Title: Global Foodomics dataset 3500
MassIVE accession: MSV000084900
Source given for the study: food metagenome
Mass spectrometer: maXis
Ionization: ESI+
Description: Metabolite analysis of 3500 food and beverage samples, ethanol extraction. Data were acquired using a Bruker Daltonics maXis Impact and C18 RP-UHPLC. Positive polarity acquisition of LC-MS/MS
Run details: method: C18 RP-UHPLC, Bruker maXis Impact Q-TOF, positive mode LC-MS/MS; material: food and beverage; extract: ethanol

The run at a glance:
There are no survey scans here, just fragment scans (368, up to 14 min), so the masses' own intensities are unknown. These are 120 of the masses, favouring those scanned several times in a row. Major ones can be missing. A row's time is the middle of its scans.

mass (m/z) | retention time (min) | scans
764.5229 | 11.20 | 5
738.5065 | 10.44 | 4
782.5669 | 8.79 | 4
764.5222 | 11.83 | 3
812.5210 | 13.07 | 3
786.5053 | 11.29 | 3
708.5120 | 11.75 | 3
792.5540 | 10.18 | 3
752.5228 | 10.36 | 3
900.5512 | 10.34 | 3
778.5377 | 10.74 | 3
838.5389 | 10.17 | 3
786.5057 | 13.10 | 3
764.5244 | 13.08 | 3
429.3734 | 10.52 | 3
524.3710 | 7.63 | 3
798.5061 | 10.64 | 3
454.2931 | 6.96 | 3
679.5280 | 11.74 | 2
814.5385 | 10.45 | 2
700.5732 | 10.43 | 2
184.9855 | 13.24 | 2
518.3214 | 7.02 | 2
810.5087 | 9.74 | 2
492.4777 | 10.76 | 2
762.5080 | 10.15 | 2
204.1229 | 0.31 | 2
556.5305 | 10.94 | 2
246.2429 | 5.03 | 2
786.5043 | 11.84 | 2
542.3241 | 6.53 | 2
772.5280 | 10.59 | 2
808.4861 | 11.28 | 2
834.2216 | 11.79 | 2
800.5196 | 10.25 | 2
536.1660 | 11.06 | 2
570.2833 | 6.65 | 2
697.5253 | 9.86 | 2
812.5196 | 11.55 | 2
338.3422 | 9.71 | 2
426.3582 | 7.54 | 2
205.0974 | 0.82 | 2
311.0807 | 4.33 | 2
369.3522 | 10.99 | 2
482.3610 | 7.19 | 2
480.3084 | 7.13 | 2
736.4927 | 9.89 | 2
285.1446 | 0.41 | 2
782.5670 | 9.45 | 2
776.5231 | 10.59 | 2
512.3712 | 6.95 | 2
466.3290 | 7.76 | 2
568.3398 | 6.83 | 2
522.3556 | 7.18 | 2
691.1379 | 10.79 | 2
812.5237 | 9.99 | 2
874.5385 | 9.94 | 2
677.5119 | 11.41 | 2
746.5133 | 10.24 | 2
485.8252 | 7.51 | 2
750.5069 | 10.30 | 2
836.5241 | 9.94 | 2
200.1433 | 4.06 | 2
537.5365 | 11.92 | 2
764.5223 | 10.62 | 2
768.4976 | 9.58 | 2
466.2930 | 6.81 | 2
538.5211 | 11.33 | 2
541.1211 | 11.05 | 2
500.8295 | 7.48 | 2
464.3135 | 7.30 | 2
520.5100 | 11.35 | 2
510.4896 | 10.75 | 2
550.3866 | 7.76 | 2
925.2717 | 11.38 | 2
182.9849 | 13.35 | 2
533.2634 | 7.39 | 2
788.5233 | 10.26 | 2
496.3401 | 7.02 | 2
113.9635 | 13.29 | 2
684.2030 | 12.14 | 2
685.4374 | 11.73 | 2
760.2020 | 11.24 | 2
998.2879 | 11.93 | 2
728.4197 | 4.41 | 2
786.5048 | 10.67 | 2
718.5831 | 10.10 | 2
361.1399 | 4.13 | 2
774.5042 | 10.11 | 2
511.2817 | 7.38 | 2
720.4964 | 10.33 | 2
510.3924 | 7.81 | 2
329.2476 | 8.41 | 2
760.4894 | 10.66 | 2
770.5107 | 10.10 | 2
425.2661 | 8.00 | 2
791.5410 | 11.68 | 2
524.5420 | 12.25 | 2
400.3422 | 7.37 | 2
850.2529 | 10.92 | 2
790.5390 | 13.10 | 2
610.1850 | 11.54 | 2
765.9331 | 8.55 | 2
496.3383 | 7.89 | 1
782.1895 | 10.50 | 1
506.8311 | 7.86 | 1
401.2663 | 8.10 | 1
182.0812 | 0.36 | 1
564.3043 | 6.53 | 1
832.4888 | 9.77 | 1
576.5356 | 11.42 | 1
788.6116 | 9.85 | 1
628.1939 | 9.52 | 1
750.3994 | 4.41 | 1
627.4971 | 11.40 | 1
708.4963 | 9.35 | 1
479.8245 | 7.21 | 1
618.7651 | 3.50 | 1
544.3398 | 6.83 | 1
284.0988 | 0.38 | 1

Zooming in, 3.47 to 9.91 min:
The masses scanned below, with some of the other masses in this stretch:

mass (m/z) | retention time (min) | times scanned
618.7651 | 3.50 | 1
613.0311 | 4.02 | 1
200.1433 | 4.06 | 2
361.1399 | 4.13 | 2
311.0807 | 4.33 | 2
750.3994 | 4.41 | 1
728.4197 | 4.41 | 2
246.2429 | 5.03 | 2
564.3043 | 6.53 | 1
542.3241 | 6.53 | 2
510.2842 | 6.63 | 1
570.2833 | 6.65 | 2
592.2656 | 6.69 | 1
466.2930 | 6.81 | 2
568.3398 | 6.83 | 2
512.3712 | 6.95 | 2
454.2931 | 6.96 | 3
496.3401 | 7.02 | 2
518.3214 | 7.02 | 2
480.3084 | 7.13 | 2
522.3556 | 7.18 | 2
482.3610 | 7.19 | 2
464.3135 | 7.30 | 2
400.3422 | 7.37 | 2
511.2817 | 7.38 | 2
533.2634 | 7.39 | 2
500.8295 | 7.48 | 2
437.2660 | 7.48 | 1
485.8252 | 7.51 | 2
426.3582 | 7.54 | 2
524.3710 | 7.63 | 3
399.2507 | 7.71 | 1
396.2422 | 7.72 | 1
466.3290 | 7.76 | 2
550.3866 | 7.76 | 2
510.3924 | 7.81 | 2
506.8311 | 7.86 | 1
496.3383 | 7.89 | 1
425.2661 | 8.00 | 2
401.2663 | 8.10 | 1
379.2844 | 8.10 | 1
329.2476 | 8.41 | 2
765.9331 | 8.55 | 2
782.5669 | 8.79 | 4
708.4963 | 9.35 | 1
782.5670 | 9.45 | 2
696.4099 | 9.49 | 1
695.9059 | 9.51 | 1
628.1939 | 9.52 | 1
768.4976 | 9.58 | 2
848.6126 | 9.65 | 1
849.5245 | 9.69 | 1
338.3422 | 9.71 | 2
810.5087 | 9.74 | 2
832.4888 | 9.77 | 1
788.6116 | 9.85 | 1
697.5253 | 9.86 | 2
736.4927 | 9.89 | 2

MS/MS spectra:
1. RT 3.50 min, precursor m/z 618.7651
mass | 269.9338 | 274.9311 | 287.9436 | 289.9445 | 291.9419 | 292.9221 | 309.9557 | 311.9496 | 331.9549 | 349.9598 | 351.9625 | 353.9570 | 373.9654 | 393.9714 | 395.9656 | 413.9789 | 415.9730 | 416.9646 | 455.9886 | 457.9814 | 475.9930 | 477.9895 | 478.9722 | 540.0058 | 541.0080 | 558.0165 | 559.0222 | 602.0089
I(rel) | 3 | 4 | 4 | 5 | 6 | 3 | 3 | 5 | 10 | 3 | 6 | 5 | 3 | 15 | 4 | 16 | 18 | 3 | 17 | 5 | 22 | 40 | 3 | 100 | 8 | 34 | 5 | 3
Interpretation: Likely inorganic or metal-containing ion. Confidence 0.65.

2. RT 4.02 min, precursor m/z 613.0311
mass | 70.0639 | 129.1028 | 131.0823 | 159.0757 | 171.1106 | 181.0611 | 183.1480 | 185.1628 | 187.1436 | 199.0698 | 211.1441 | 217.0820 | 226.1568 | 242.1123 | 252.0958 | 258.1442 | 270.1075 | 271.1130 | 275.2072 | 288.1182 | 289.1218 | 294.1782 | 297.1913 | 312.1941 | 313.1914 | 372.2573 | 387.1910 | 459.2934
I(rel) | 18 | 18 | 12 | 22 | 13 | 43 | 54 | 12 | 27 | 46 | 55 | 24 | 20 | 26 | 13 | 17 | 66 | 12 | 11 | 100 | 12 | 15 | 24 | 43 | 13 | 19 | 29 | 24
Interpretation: Fragments with one fitting formula: 159.0757 C6H11N2O3+, 129.1028 C6H13N2O+.

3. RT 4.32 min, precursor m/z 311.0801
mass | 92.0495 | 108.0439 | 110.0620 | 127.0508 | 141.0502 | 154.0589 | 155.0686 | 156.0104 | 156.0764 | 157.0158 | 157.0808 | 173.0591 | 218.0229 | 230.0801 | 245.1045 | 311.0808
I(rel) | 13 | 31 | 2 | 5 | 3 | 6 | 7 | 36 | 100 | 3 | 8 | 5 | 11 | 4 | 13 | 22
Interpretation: [M+H]+ of C12H14N4O4S, probably Sulfadimethoxine, COc1cc(NS(=O)(=O)c2ccc(N)cc2)nc(OC)n1. Confidence 0.79. Likely class: Benzene and substituted derivatives.
Candidates for C12H14N4O4S [M+H]+, with the chance of each:
  Sulfadimethoxine, COc1cc(NS(=O)(=O)c2ccc(N)cc2)nc(OC)n1 (0.79)
  sulphamoprine, COc1cc(OC)nc(NS(=O)(=O)c2ccc(N)cc2)n1 (0.09)
  Sulfadoxine, COc1ncnc(NS(=O)(=O)c2ccc(N)cc2)c1OC (0.05)
  other (0.07)
Peak assignments:
  92.0495: C6H6N+
  108.0439: C6H6NO+
  127.0508: C5H7N2O2+
  156.0104: C6H6NO2S+
  156.0764: C6H10N3O2+
  218.0229: C6H8N3O4S+ (C6H7N lost)
  311.0808: C12H15N4O4S+ (precursor)

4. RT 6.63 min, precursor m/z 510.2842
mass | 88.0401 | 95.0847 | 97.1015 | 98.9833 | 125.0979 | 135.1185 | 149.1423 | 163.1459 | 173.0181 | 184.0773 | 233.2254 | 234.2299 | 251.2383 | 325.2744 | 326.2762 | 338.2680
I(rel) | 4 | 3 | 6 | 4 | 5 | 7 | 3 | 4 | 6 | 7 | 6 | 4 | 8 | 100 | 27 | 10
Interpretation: Probably LPS 17:1, C23H44NO9P, as [M+H]+. Confidence 0.80.
Peak assignments:
  88.0401: C3H6NO2+
  97.1015: C7H13+
  233.2254: C17H29+
  325.2744: C20H37O3+
  338.2680: C20H36NO3+

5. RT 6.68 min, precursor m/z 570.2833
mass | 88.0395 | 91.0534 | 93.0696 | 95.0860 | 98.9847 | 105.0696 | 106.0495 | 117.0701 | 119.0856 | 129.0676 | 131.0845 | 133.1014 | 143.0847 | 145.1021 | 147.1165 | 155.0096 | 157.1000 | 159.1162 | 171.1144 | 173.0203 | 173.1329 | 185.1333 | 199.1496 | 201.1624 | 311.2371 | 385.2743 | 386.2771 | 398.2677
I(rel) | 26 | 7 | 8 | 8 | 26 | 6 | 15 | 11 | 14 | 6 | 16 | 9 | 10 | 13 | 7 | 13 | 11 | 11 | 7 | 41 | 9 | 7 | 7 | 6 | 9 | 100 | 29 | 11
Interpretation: Lipid LPS 22:6 (C28H44NO9P, [M+H]+), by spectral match. Class: lysophosphatidylserine.
Peak assignments:
  91.0534: C7H7+
  93.0696: C7H9+
  95.0860: C7H11+
  98.9847: H4O4P+
  105.0696: C8H9+
  106.0495: C3H8NO3+
  117.0701: C9H9+
  119.0856: C9H11+
  131.0845: C10H11+
  133.1014: C10H13+
  143.0847: C11H11+
  147.1165: C11H15+
  155.0096: C3H8O5P+
  157.1000: C12H13+
  159.1162: C12H15+
  173.0203: C3H10O6P+
  173.1329: C13H17+
  201.1624: C15H21+
  311.2371: C22H31O+
  385.2743: C25H37O3+

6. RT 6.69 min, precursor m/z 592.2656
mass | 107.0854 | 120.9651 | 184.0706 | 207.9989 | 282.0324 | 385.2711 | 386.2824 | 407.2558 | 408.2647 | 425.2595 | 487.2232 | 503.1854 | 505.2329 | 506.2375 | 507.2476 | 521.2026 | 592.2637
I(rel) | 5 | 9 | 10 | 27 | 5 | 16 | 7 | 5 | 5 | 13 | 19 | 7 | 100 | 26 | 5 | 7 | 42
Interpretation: Elutes with scan 5, and together they fit one molecule, C28H44NO9P, as [M+H]+ there and [M+Na]+ here. A weak lead: LPS 22:6, C28H44NO9P, [M+Na]+. Confidence 0.68.
Peak assignments:
  107.0854: C8H11+
  592.2637: C28H44NNaO9P+ (precursor)

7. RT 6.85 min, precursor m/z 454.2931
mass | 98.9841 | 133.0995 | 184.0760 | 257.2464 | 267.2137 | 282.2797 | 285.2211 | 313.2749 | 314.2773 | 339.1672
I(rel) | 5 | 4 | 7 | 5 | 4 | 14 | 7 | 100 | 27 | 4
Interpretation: The ion is C21H45NO7P+. This scan alone may not settle the call.

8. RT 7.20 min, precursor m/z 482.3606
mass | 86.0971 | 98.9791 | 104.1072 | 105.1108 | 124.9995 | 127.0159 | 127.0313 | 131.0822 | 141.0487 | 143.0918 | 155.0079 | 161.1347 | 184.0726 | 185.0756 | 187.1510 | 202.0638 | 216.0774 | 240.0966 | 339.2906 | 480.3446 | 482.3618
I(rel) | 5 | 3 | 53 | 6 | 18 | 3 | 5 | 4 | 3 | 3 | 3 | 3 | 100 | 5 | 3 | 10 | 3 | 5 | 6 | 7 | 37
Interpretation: Probably LPC O-16:0, C24H52NO6P, as [M+H]+. Confidence 0.73.
Peak assignments:
  86.0971: C5H12N+
  104.1072: C5H14NO+
  124.9995: C2H6O4P+
  339.2906: C21H39O3+
  482.3618: C24H53NO6P+ (precursor)

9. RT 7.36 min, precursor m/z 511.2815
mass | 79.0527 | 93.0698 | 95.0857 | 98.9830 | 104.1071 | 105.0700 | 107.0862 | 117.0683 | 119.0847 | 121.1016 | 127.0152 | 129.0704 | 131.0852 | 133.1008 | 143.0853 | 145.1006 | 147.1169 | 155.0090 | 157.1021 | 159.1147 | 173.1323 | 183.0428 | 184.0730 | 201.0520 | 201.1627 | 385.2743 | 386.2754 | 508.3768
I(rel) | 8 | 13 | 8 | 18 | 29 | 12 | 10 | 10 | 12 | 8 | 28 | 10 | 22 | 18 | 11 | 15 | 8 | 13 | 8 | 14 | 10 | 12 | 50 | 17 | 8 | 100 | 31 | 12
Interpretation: Fragments with one fitting formula: 173.1323 C13H17+, 147.1169 C11H15+, 145.1006 C11H13+, 143.0853 C11H11+, 133.1008 C10H13+, 131.0852 C10H11+, 129.0704 C10H9+, 121.1016 C9H13+, 119.0847 C9H11+, 105.0700 C8H9+, 104.1071 C5H14NO+, 95.0857 C7H11+, 93.0698 C7H9+. Possible markers: 104.1071 (choline).

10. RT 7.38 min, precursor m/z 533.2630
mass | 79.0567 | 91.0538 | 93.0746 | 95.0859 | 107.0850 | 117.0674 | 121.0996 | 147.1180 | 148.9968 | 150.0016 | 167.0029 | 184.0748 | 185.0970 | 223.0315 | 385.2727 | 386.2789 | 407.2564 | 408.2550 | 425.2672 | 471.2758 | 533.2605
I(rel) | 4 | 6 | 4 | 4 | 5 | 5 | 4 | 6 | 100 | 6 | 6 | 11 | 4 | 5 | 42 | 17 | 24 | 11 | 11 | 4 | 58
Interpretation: Ion C27H43NaO7P+, likely [M+Na]+ of C27H43O7P; structure open. Confidence 0.85. Likely class: Glycerophospholipids. Another ion of the same compound would help confirm this.
Peak assignments:
  91.0538: C7H7+
  95.0859: C7H11+
  107.0850: C8H11+
  148.9968: C2H7NaO4P+
  385.2727: C25H37O3+
  533.2605: C27H43NaO7P+ (precursor)

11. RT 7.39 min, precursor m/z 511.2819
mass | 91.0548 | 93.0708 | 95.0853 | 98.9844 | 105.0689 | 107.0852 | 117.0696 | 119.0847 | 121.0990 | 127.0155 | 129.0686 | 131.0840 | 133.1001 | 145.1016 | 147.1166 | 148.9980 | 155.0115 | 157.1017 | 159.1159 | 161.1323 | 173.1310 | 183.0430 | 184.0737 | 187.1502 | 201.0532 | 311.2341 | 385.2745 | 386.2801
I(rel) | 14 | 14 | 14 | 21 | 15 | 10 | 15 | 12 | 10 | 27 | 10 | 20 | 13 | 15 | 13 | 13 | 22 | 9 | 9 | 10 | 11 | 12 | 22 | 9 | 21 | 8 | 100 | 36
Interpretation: Appears at about the same time as scan 10, and the two masses fit one molecule, C27H43O7P, as [M+Na]+ there and [M+H]+ here. So this ion is probably C27H44O7P+.
Candidates for C27H43O7P [M+H]+, with the chance of each:
  CCC=CCC=CCC=CCC=CCC=CCC=CCCC(=O)OCC(O)COP(=O)(OC)OC (0.17)
  CCC=CCC=CCC=CCC=CCC=CCC=CCCC(=O)OCC(O)COP(=O)(O)OCC (in silico) (0.13)
  other (0.70)
Peak assignments:
  91.0548: C7H7+
  95.0853: C7H11+
  98.9844: H4O4P+
  105.0689: C8H9+
  107.0852: C8H11+
  117.0696: C9H9+
  119.0847: C9H11+
  127.0155: C2H8O4P+
  133.1001: C10H13+
  145.1016: C11H13+
  147.1166: C11H15+
  157.1017: C12H13+
  159.1159: C12H15+
  161.1323: C12H17+
  183.0430: C12H7O2+
  201.0532: C12H9O3+
  311.2341: C15H36O4P+
  385.2745: C25H37O3+

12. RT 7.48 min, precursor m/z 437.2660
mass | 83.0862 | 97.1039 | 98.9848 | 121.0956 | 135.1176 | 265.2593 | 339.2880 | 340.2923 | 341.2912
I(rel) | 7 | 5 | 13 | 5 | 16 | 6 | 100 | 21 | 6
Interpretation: Ion C21H42O7P+, likely [M+H]+ of C21H41O7P; structure open. Confidence 0.92. Likely class: Glycerophospholipids.
Peak assignments:
  83.0862: C6H11+
  98.9848: H4O4P+
  339.2880: C21H39O3+ (H3PO4 lost)

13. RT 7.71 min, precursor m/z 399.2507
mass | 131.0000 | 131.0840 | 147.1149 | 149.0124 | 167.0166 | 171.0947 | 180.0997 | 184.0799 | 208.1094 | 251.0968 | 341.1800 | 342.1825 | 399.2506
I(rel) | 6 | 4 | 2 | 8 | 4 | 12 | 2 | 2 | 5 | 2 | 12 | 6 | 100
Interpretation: The ion is C23H36NaO4+. Another ion of the same compound would help confirm this.

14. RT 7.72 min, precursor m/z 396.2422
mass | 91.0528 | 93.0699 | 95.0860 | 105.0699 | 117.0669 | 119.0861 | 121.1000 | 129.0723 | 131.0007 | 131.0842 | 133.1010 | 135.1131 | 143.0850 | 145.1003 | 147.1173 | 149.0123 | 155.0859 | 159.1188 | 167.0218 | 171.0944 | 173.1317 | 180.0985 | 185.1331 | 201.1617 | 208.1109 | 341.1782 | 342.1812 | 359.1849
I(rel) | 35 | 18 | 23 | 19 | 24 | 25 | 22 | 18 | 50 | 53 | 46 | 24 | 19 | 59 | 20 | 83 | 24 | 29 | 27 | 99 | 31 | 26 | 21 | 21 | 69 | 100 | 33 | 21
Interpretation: Fragments with one fitting formula: 173.1317 C13H17+, 155.0859 C12H11+, 147.1173 C11H15+, 145.1003 C11H13+, 143.0850 C11H11+, 133.1010 C10H13+, 121.1000 C9H13+, 119.0861 C9H11+, 105.0699 C8H9+, 95.0860 C7H11+, 93.0699 C7H9+.

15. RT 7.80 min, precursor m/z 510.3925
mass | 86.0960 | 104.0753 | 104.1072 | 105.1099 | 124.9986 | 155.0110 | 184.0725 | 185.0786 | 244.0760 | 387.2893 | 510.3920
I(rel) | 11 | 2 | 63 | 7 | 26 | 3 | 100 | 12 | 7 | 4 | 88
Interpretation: Probably LPC O-18:0, C26H56NO6P, as [M+H]+. Confidence 0.77.
Peak assignments:
  86.0960: C5H12N+
  104.1072: C5H14NO+
  124.9986: C2H6O4P+
  510.3920: C26H57NO6P+ (precursor)

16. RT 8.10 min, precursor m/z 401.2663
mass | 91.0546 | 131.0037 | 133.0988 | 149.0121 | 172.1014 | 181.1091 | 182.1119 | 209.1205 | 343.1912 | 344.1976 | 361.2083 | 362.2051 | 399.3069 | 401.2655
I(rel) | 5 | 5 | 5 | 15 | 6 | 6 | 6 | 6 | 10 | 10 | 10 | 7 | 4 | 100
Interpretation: Best ion formula, uncertain: C23H38NaO4+. This scan alone may not settle the call.

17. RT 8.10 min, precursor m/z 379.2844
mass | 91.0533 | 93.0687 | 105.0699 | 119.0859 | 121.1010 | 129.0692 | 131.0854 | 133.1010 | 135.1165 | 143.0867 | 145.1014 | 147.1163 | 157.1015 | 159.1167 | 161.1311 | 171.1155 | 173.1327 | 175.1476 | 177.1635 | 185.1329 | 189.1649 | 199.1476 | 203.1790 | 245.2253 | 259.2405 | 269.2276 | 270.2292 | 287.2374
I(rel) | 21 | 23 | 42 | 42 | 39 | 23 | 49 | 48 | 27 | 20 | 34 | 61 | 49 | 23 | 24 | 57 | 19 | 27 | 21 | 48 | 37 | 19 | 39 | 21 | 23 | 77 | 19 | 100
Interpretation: A weak lead: MG 20:4, C23H38O4, [M+H]+. Confidence 0.58.
Peak assignments:
  91.0533: C7H7+
  93.0687: C7H9+
  105.0699: C8H9+
  119.0859: C9H11+
  121.1010: C9H13+
  129.0692: C10H9+
  131.0854: C10H11+
  133.1010: C10H13+
  135.1165: C10H15+
  145.1014: C11H13+
  147.1163: C11H15+
  157.1015: C12H13+
  159.1167: C12H15+
  171.1155: C13H15+
  173.1327: C13H17+
  175.1476: C13H19+
  177.1635: C13H21+
  185.1329: C14H17+
  199.1476: C15H19+
  203.1790: C15H23+
  245.2253: C18H29+
  259.2405: C19H31+
  287.2374: C20H31O+ (C3H8O3 lost)

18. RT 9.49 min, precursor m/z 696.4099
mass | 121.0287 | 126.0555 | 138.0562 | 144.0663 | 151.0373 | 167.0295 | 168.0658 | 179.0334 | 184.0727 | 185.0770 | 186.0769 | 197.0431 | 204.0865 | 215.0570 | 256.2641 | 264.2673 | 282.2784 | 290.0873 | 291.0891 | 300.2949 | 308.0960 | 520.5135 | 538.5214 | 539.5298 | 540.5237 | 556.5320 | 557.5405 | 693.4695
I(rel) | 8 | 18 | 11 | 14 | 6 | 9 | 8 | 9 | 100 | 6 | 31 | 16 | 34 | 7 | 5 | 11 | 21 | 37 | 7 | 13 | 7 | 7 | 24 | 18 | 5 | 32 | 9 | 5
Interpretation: Fragments with one fitting formula: 168.0658 C8H10NO3+, 126.0555 C6H8NO2+.

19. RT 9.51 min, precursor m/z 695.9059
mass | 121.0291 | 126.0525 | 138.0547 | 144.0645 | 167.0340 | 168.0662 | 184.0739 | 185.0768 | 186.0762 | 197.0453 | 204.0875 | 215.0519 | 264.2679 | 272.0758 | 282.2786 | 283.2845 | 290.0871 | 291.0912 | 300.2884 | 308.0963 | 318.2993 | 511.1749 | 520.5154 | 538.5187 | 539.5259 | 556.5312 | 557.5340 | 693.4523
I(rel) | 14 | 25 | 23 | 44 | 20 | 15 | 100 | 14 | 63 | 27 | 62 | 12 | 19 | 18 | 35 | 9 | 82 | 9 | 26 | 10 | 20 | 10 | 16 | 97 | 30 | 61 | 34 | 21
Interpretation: Fragments with one fitting formula: 144.0645 C6H10NO3+.

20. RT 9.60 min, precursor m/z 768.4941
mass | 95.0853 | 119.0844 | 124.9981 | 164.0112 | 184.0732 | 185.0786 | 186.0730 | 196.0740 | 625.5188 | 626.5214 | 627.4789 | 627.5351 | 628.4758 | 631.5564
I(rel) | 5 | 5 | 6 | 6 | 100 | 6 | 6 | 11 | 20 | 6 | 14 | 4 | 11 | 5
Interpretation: Best ion formula, uncertain: C45H71NO7P+. Confidence 0.60.
Peak assignments:
  95.0853: C7H11+
  119.0844: C9H11+
  164.0112: C4H7NO4P+
  196.0740: C6H15NO4P+
  625.5188: C41H69O4+
  627.4789: C43H63O3+

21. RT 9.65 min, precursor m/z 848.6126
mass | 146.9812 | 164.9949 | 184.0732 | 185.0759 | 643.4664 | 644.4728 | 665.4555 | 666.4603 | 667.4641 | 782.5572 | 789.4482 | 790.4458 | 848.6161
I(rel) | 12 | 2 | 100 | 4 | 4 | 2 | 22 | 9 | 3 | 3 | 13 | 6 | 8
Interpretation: Best ion formula, uncertain: C49H87NO8P+.
Peak assignments:
  643.4664: C36H68O7P+
  665.4555: C38H66O7P+
  848.6161: C49H87NO8P+ (precursor)

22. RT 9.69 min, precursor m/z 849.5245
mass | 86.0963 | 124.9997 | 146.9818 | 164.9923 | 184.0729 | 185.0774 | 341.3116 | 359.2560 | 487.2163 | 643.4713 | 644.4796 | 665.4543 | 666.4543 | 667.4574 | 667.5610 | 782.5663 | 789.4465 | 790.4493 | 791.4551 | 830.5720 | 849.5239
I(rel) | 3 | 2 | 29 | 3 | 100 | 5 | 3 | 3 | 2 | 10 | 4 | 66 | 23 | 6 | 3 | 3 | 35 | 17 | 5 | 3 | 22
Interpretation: Best ion formula, uncertain: C48H76NNaO8P+. Confidence 0.87. Likely class: Glycerophospholipids. What was isolated is the M+1 isotope of that ion.

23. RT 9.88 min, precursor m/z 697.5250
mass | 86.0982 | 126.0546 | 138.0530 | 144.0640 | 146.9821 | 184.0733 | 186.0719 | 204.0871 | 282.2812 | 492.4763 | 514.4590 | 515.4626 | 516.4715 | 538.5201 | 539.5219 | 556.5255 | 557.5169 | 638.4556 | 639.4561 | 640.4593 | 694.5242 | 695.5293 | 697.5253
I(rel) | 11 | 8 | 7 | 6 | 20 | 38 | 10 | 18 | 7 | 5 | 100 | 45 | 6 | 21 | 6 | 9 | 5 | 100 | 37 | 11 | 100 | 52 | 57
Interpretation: Ion C37H75N2NaO6P+, likely [M+Na]+ of C37H75N2O6P; structure open.

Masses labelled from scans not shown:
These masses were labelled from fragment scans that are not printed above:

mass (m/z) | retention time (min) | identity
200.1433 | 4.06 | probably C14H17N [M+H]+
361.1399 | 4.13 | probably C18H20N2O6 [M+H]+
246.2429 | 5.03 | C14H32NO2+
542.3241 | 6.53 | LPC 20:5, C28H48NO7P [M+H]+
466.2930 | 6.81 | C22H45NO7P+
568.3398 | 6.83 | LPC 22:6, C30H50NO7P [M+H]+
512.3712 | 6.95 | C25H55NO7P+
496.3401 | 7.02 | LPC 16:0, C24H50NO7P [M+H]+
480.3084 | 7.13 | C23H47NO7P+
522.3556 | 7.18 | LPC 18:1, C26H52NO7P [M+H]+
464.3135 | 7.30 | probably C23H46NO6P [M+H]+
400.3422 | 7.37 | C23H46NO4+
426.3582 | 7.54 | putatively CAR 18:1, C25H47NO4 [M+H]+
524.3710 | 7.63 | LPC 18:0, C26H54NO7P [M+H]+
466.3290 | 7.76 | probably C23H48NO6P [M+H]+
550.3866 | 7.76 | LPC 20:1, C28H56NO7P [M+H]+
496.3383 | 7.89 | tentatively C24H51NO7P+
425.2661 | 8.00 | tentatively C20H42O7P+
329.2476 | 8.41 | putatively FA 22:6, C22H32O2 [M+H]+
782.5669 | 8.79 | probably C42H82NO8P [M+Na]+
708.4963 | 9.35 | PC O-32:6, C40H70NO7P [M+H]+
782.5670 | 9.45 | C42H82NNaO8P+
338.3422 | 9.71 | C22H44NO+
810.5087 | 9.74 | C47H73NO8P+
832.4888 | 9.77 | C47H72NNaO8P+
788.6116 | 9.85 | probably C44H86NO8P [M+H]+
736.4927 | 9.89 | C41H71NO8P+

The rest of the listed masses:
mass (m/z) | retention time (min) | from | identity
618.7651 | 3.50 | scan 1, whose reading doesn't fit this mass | unknown
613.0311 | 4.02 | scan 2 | unknown
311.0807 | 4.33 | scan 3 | likely Sulfadimethoxine, C12H14N4O4S [M+H]+, often an added standard
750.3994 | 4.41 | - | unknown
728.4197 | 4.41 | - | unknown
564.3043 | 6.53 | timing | probably [M+Na]+ of the molecule that gives 542.3241 (LPC 20:5)
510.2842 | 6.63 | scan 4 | likely LPS 17:1, C23H44NO9P [M+H]+
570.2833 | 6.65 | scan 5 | putatively LPS 22:6, C28H44NO9P [M+H]+
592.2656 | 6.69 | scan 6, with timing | probably [M+Na]+ of the molecule that gives 570.2833 (putatively LPS 22:6)
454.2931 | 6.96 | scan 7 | probably C21H45NO7P+
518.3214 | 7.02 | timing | probably [M+Na]+ of the molecule that gives 496.3401 (LPC 16:0)
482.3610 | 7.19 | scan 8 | likely LPC O-16:0, C24H52NO6P [M+H]+
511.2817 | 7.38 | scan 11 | probably C27H43O7P [M+H]+
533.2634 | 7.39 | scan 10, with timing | probably [M+Na]+ of the molecule that gives 511.2817 (C27H43O7P)
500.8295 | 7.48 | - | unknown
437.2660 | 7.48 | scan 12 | probably C21H41O7P [M+H]+
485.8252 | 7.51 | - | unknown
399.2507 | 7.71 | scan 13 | probably C23H36NaO4+
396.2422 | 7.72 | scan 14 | unknown
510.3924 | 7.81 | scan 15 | likely LPC O-18:0, C26H56NO6P [M+H]+
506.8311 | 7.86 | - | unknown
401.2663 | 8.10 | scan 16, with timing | probably [M+Na]+ of the molecule that gives 379.2844 (tentatively MG 20:4)
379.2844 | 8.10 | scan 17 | tentatively MG 20:4, C23H38O4 [M+H]+
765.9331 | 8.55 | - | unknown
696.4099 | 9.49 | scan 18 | unknown
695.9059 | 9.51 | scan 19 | unknown
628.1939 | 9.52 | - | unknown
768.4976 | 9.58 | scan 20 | tentatively C45H71NO7P+
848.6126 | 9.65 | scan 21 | tentatively C49H87NO8P+
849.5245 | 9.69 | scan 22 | perhaps an isotope peak of C48H76NNaO8P+
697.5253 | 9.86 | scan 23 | probably C37H75N2O6P [M+Na]+

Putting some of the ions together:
- At 6.53 min, 2 masses probably come from one molecule, LPC 20:5 (C28H48NO7P): 542.3241 [M+H]+ and 564.3043 [M+Na]+.
- At 6.65 min, 2 masses probably come from one molecule, putatively LPS 22:6 (C28H44NO9P): 570.2833 [M+H]+ and 592.2656 [M+Na]+.
- At 7.02 min, 2 masses probably come from one molecule, LPC 16:0 (C24H50NO7P): 496.3401 [M+H]+ and 518.3214 [M+Na]+.
- At 7.38 min, 2 masses probably come from one molecule, C27H43O7P: 511.2817 [M+H]+ and 533.2634 [M+Na]+.
- At 8.10 min, 2 masses probably come from one molecule, tentatively MG 20:4 (C23H38O4): 379.2844 [M+H]+ and 401.2663 [M+Na]+.